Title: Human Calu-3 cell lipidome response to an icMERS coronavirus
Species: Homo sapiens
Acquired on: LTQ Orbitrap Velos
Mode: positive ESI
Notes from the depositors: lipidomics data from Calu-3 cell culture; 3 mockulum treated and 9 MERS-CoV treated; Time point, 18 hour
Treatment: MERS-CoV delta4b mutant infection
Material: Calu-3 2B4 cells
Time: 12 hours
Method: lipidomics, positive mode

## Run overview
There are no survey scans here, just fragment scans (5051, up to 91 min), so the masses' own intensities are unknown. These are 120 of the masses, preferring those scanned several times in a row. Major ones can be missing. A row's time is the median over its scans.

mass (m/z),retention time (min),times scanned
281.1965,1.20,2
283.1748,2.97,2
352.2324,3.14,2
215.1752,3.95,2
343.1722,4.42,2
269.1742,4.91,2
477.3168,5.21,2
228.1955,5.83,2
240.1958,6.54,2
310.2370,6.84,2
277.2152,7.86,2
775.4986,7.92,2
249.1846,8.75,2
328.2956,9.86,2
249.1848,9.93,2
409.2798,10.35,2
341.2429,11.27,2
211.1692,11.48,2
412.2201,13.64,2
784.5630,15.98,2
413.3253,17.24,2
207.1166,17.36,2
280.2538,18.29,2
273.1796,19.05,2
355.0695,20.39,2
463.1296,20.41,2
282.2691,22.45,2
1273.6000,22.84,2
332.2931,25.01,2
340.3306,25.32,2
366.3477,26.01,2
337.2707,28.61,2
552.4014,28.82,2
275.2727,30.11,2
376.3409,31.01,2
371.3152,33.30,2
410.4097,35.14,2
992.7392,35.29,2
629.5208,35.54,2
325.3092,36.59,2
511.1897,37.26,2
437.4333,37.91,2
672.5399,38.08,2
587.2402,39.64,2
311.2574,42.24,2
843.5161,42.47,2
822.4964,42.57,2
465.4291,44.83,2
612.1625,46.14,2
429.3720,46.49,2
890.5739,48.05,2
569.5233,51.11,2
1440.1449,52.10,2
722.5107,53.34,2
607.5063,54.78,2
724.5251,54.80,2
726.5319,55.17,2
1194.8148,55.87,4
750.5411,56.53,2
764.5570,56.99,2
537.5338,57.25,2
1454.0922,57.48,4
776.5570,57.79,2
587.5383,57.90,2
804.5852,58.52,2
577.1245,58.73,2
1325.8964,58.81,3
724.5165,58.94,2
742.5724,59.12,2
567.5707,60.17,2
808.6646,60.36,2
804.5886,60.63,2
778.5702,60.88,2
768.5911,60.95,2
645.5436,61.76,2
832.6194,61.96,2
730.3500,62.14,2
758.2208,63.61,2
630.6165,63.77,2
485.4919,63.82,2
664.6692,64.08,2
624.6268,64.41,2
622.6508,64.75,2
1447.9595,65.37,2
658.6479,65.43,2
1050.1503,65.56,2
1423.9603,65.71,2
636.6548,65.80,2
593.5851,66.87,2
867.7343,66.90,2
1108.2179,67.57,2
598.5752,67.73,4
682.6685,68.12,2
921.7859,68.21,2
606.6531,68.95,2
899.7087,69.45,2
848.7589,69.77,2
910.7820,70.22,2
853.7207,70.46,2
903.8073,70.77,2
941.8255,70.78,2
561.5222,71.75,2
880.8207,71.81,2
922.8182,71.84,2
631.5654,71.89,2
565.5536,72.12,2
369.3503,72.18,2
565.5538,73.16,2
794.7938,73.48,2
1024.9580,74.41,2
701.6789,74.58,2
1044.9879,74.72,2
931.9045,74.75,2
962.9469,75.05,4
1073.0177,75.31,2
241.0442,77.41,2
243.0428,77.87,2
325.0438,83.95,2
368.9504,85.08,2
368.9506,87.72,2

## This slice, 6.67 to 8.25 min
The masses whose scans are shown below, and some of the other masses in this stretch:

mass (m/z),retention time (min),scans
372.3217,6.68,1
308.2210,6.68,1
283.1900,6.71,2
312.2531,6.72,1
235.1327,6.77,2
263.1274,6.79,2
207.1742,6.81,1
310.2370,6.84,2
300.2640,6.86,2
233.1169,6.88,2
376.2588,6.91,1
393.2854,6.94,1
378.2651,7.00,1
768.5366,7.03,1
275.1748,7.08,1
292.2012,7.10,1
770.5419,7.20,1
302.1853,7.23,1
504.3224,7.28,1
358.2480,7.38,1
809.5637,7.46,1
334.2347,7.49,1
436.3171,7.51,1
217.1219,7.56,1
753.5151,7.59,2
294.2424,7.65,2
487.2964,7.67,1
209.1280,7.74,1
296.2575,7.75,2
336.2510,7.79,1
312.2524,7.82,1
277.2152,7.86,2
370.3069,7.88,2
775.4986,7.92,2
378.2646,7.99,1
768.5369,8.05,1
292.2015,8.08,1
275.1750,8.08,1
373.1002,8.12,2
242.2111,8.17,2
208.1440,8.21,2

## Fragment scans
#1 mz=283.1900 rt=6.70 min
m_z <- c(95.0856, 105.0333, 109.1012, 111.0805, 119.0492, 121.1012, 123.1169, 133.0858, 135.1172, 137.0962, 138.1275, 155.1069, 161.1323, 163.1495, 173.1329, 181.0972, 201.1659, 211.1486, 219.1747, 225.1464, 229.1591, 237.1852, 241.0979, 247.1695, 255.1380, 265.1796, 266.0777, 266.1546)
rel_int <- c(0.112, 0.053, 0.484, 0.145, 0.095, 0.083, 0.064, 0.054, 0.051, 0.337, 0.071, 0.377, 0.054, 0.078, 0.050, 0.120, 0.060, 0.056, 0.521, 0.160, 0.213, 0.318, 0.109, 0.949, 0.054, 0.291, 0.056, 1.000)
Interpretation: Precursor loses H2O to 265.1796, 2 H2O to 247.1695, CH2O2 to 237.1852, CH2O2 + H2O to 219.1747. Fragments with one fitting formula: 161.1323 C12H17+, 155.1069 C9H15O2+, 138.1275 C9H16N+, 137.0962 C9H13O+, 135.1172 C10H15+, 123.1169 C9H15+, 121.1012 C9H13+, 111.0805 C7H11O+, 109.1012 C8H13+, 95.0856 C7H11+. No confident formula. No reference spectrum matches.

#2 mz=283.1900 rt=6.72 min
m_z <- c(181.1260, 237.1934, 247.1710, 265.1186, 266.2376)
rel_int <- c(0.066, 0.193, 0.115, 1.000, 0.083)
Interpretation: Ion formula probably C16H27O4+. This scan alone may not settle the call. Some main peaks are unassigned, so the spectrum may be mixed.

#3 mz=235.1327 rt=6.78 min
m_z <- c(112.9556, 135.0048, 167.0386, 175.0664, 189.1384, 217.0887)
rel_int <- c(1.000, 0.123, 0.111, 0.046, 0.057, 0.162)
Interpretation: Ion formula C14H19O3+; adduct and structure open. This scan alone may not settle the call. Some main peaks are unassigned, so the spectrum may be mixed.

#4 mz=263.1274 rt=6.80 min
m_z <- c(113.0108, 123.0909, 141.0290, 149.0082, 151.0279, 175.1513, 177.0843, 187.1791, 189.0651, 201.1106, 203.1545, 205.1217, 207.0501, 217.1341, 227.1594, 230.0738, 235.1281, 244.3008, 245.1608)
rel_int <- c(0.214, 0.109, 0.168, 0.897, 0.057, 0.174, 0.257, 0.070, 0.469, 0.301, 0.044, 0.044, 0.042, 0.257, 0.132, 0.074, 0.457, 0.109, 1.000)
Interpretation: Ion formula C15H19O4+; adduct and structure open. This scan alone may not settle the call. Some main peaks are unassigned, so the spectrum may be mixed.

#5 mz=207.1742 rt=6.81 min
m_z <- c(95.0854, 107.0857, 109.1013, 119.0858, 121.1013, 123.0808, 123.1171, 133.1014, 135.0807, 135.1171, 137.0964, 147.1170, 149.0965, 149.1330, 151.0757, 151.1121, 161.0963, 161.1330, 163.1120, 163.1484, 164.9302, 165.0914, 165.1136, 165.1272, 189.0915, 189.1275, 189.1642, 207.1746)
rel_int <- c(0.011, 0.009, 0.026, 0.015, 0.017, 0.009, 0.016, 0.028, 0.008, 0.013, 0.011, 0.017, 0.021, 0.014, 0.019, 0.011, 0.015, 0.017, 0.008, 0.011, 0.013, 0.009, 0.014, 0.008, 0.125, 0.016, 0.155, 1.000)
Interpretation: Likely formula C14H22O ([M+H]+, ion C14H23O+).
Assigned peaks:
- 207.1746 C14H23O+ (precursor)
- 189.1642 C14H21+ loss of H2O
- 165.1272 C11H17O+ loss of C3H6
- 163.1484 C12H19+ loss of C2H4O
- 163.1120 C11H15O+ loss of C3H8
- 161.1330 C12H17+ loss of C2H6O
- 151.1121 C10H15O+ loss of C4H8
- 149.1330 C11H17+ loss of C3H6O
- 149.0965 C10H13O+ loss of C4H10
- 147.1170 C11H15+ loss of C3H8O
- 137.0964 C9H13O+ loss of C5H10
- 135.1171 C10H15+ loss of C4H8O
- 135.0807 C9H11O+ loss of C5H12
- 133.1014 C10H13+ loss of C4H10O
- 123.1171 C9H15+ loss of C5H8O
- 123.0808 C8H11O+ loss of C6H12
- 121.1013 C9H13+ loss of C5H10O
- 119.0858 C9H11+ loss of C5H12O
- 109.1013 C8H13+ loss of C6H10O
- 107.0857 C8H11+
- 95.0854 C7H11+

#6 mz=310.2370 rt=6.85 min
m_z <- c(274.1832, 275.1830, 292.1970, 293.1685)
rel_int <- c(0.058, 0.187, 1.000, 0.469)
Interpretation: Ion formula probably C18H32NO3+. Another ion of the same compound would help confirm this. Some main peaks are unassigned, so the spectrum may be mixed.

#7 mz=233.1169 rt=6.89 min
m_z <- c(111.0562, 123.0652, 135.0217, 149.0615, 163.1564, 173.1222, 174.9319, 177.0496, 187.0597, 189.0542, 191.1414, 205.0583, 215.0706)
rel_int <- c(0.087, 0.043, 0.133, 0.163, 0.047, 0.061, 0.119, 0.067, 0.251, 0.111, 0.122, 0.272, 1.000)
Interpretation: Ion formula C14H17O3+; adduct and structure open. This scan alone may not settle the call. Some main peaks are unassigned, so the spectrum may be mixed.

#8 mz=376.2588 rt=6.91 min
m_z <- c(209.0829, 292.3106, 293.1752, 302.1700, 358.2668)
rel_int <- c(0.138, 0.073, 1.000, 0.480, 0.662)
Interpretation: Ion formula C21H34N3O3+; adduct and structure open. This scan alone may not settle the call.

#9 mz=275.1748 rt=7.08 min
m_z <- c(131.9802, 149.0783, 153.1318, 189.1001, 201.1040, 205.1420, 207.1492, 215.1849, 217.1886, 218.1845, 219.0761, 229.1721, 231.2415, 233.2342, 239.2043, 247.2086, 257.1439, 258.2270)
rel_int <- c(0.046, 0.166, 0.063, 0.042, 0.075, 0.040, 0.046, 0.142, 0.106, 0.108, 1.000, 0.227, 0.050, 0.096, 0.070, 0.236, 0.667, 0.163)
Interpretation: Ion formula probably C16H23N2O2+. This scan alone may not settle the call. Some main peaks are unassigned, so the spectrum may be mixed.

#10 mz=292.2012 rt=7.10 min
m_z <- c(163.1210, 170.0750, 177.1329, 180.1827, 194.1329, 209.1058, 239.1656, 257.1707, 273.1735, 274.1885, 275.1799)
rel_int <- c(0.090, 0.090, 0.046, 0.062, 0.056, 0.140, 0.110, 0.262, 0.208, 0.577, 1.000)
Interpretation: Ion formula probably C16H26N3O2+. Some main peaks are unassigned, so the spectrum may be mixed.

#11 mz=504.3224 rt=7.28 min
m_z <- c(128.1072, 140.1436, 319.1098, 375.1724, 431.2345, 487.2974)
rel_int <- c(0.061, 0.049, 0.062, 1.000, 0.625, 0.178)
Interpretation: Ion formula probably C29H47NO4P+.
Candidates for C29H43O4P [M+NH4]+, with the chance of each:
- CC(C)(C)c1cc2c(c(C(C)(C)C)c1)OP(=O)(O)Oc1c(cc(C(C)(C)C)cc1C(C)(C)C)C2: 0.47
- something else: 0.53
Assigned peaks:
- 487.2974 C29H44O4P+ loss of NH3
- 431.2345 C25H36O4P+ loss of C4H11N
- 375.1724 C21H28O4P+
- 319.1098 C17H20O4P+

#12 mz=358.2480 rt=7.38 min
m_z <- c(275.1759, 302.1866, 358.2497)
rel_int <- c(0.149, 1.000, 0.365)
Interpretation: Likely formula C21H31N3O2 ([M+H]+, ion C21H32N3O2+).
Assigned peaks:
- 358.2497 C21H32N3O2+ (precursor)
- 302.1866 C17H24N3O2+ loss of C4H8
- 275.1759 C16H23N2O2+ loss of C5H9N

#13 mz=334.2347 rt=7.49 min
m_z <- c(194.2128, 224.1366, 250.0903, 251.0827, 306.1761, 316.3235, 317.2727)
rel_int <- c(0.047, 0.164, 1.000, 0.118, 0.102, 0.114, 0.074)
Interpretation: Ion formula C18H33NNaO3+; adduct and structure open. Another ion of the same compound would help confirm this. Some main peaks are unassigned, so the spectrum may be mixed.

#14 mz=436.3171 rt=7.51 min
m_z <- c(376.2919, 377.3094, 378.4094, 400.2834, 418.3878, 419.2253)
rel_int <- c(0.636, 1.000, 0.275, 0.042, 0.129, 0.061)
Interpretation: Ion formula probably C25H38N7+. Another ion of the same compound would help confirm this. Some main peaks are unassigned, so the spectrum may be mixed.

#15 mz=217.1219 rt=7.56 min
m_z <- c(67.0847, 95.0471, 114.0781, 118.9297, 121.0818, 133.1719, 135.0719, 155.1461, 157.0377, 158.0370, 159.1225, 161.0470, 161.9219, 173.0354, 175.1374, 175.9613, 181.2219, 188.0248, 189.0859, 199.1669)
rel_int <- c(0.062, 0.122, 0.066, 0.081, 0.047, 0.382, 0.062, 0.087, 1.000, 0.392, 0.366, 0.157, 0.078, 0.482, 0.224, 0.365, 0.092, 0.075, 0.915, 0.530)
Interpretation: Ion formula probably C14H17O2+. This scan alone may not settle the call. Some main peaks are unassigned, so the spectrum may be mixed.

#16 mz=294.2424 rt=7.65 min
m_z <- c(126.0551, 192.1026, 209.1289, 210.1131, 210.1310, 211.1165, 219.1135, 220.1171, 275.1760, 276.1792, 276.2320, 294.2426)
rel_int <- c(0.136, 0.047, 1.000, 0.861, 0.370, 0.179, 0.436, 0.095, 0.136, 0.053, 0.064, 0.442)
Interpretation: Ion formula C18H32NO2+; adduct and structure open. This scan alone may not settle the call.

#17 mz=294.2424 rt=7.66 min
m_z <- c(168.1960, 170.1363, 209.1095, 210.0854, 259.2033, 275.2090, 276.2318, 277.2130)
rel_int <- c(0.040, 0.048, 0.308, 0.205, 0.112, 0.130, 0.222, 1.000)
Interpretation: Ion formula C18H32NO2+; adduct and structure open.

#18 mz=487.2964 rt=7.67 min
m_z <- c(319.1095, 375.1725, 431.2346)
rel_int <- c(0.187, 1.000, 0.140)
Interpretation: Tentatively CC(C)(C)c1cc2c(c(C(C)(C)C)c1)OP(=O)(O)Oc1c(cc(C(C)(C)C)cc1C(C)(C)C)C2 (C29H43O4P, [M+H]+).
Candidates for C29H43O4P [M+H]+, with the chance of each:
- CC(C)(C)c1cc2c(c(C(C)(C)C)c1)OP(=O)(O)Oc1c(cc(C(C)(C)C)cc1C(C)(C)C)C2: 0.53
- CC(C)(C)c1ccc2c(C(C)(C)C)c1Cc1c(C(C)(C)C)ccc(c1C(C)(C)C)OP(=O)(O)O2: 0.04
- COP1(=O)Oc2c(cc(C(C)(C)C)cc2C(C)(C)C)-c2cc(C(C)(C)C)cc(C(C)(C)C)c2O1: 0.04
- CC(C)(C)c1cc2c(c(C(C)(C)C)c1)Cc1c(cc(C(C)(C)C)cc1C(C)(C)C)OP(=O)(O)O2: 0.04
- something else: 0.35
Assigned peaks:
- 431.2346 C25H36O4P+ loss of C4H8
- 375.1725 C21H28O4P+
- 319.1095 C17H20O4P+

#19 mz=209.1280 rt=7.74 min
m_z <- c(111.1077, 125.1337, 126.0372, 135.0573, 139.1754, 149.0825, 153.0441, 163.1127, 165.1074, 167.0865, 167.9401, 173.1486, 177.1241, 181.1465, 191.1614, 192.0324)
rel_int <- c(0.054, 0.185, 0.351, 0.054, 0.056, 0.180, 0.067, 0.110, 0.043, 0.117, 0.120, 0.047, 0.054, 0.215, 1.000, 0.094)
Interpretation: Ion formula probably C11H17N2O2+. Some main peaks are unassigned, so the spectrum may be mixed.

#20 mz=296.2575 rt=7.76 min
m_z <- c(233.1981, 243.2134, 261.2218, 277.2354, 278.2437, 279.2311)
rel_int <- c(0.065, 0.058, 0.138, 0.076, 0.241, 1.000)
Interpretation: Ion formula C18H34NO2+; adduct and structure open.

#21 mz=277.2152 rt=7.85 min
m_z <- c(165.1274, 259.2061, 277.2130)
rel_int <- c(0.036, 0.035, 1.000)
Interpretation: Ion formula C18H29O2+; adduct and structure open. This scan alone may not settle the call.
Assigned peaks:
- 259.2061 C18H27O+ loss of H2O
- 165.1274 C11H17O+

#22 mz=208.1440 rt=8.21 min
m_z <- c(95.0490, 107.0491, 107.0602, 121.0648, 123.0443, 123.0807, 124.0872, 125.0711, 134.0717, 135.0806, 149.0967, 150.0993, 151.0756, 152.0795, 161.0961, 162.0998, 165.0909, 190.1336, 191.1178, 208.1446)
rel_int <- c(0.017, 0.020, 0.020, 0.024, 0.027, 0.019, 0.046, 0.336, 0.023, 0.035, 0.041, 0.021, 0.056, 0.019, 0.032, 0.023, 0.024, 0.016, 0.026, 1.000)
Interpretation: Likely formula C11H17N3O ([M+H]+, ion C11H18N3O+).
Assigned peaks:
- 208.1446 C11H18N3O+ (precursor)
- 191.1178 C11H15N2O+ loss of NH3
- 190.1336 C11H16N3+ loss of H2O
- 149.0967 C10H13O+ loss of CH5N3
- 135.0806 C9H11O+ loss of C2H7N3
- 134.0717 C7H8N3+ loss of C4H10O
- 125.0711 C6H9N2O+ loss of C5H9N
- 124.0872 C6H10N3+ loss of C5H8O
- 123.0807 C8H11O+ loss of C3H7N3
- 121.0648 C8H9O+ loss of C3H9N3
- 107.0602 C6H7N2+
- 107.0491 C7H7O+
- 95.0490 C6H7O+

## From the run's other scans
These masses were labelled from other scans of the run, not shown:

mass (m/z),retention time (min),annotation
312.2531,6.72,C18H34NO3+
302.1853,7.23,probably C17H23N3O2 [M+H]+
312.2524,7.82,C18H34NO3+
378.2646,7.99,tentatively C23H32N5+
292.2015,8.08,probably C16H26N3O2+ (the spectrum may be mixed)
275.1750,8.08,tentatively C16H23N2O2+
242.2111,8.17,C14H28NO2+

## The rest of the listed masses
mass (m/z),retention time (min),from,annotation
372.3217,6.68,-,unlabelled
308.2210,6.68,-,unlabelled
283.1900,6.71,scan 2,tentatively C16H27O4+ (the spectrum may be mixed)
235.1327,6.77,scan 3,probably C14H19O3+ (the spectrum may be mixed)
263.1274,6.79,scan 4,probably C15H19O4+ (the spectrum may be mixed)
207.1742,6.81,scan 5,probably C14H22O [M+H]+
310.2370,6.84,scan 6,tentatively C18H32NO3+ (the spectrum may be mixed)
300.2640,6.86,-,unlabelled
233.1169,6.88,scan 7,probably C14H17O3+ (the spectrum may be mixed)
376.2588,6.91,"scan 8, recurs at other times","probably C21H34N3O3+ (perhaps background, or a peak's tail)"
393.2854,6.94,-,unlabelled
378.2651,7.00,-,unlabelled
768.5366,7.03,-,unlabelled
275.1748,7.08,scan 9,tentatively C16H23N2O2+ (the spectrum may be mixed)
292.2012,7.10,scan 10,tentatively C16H26N3O2+ (the spectrum may be mixed)
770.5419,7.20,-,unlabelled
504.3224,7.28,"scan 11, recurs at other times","tentatively C29H47NO4P+ (perhaps background, or a peak's tail)"
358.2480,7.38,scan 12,probably C21H31N3O2 [M+H]+
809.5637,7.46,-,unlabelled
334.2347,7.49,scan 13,probably C18H33NNaO3+ (the spectrum may be mixed)
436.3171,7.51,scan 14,tentatively C25H38N7+ (the spectrum may be mixed)
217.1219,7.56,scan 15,tentatively C14H17O2+ (the spectrum may be mixed)
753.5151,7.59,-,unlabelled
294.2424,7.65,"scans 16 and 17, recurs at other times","probably C18H32NO2+ (perhaps background, or a peak's tail)"
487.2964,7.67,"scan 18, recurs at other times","tentatively CC(C)(C)c1cc2c(c(C(C)(C)C)c1)OP(=O)(O)Oc1c(cc(C(C)(C)C)cc1C(C)(C)C)C2, C29H43O4P [M+H]+, usually a lab contaminant (perhaps background, or a peak's tail)"
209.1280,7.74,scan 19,tentatively C11H17N2O2+ (the spectrum may be mixed)
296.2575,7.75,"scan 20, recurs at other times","probably C18H34NO2+ (perhaps background, or a peak's tail)"
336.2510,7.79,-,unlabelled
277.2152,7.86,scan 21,probably C18H29O2+
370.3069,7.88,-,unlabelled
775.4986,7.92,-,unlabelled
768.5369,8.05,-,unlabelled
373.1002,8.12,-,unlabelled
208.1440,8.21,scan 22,probably C11H17N3O [M+H]+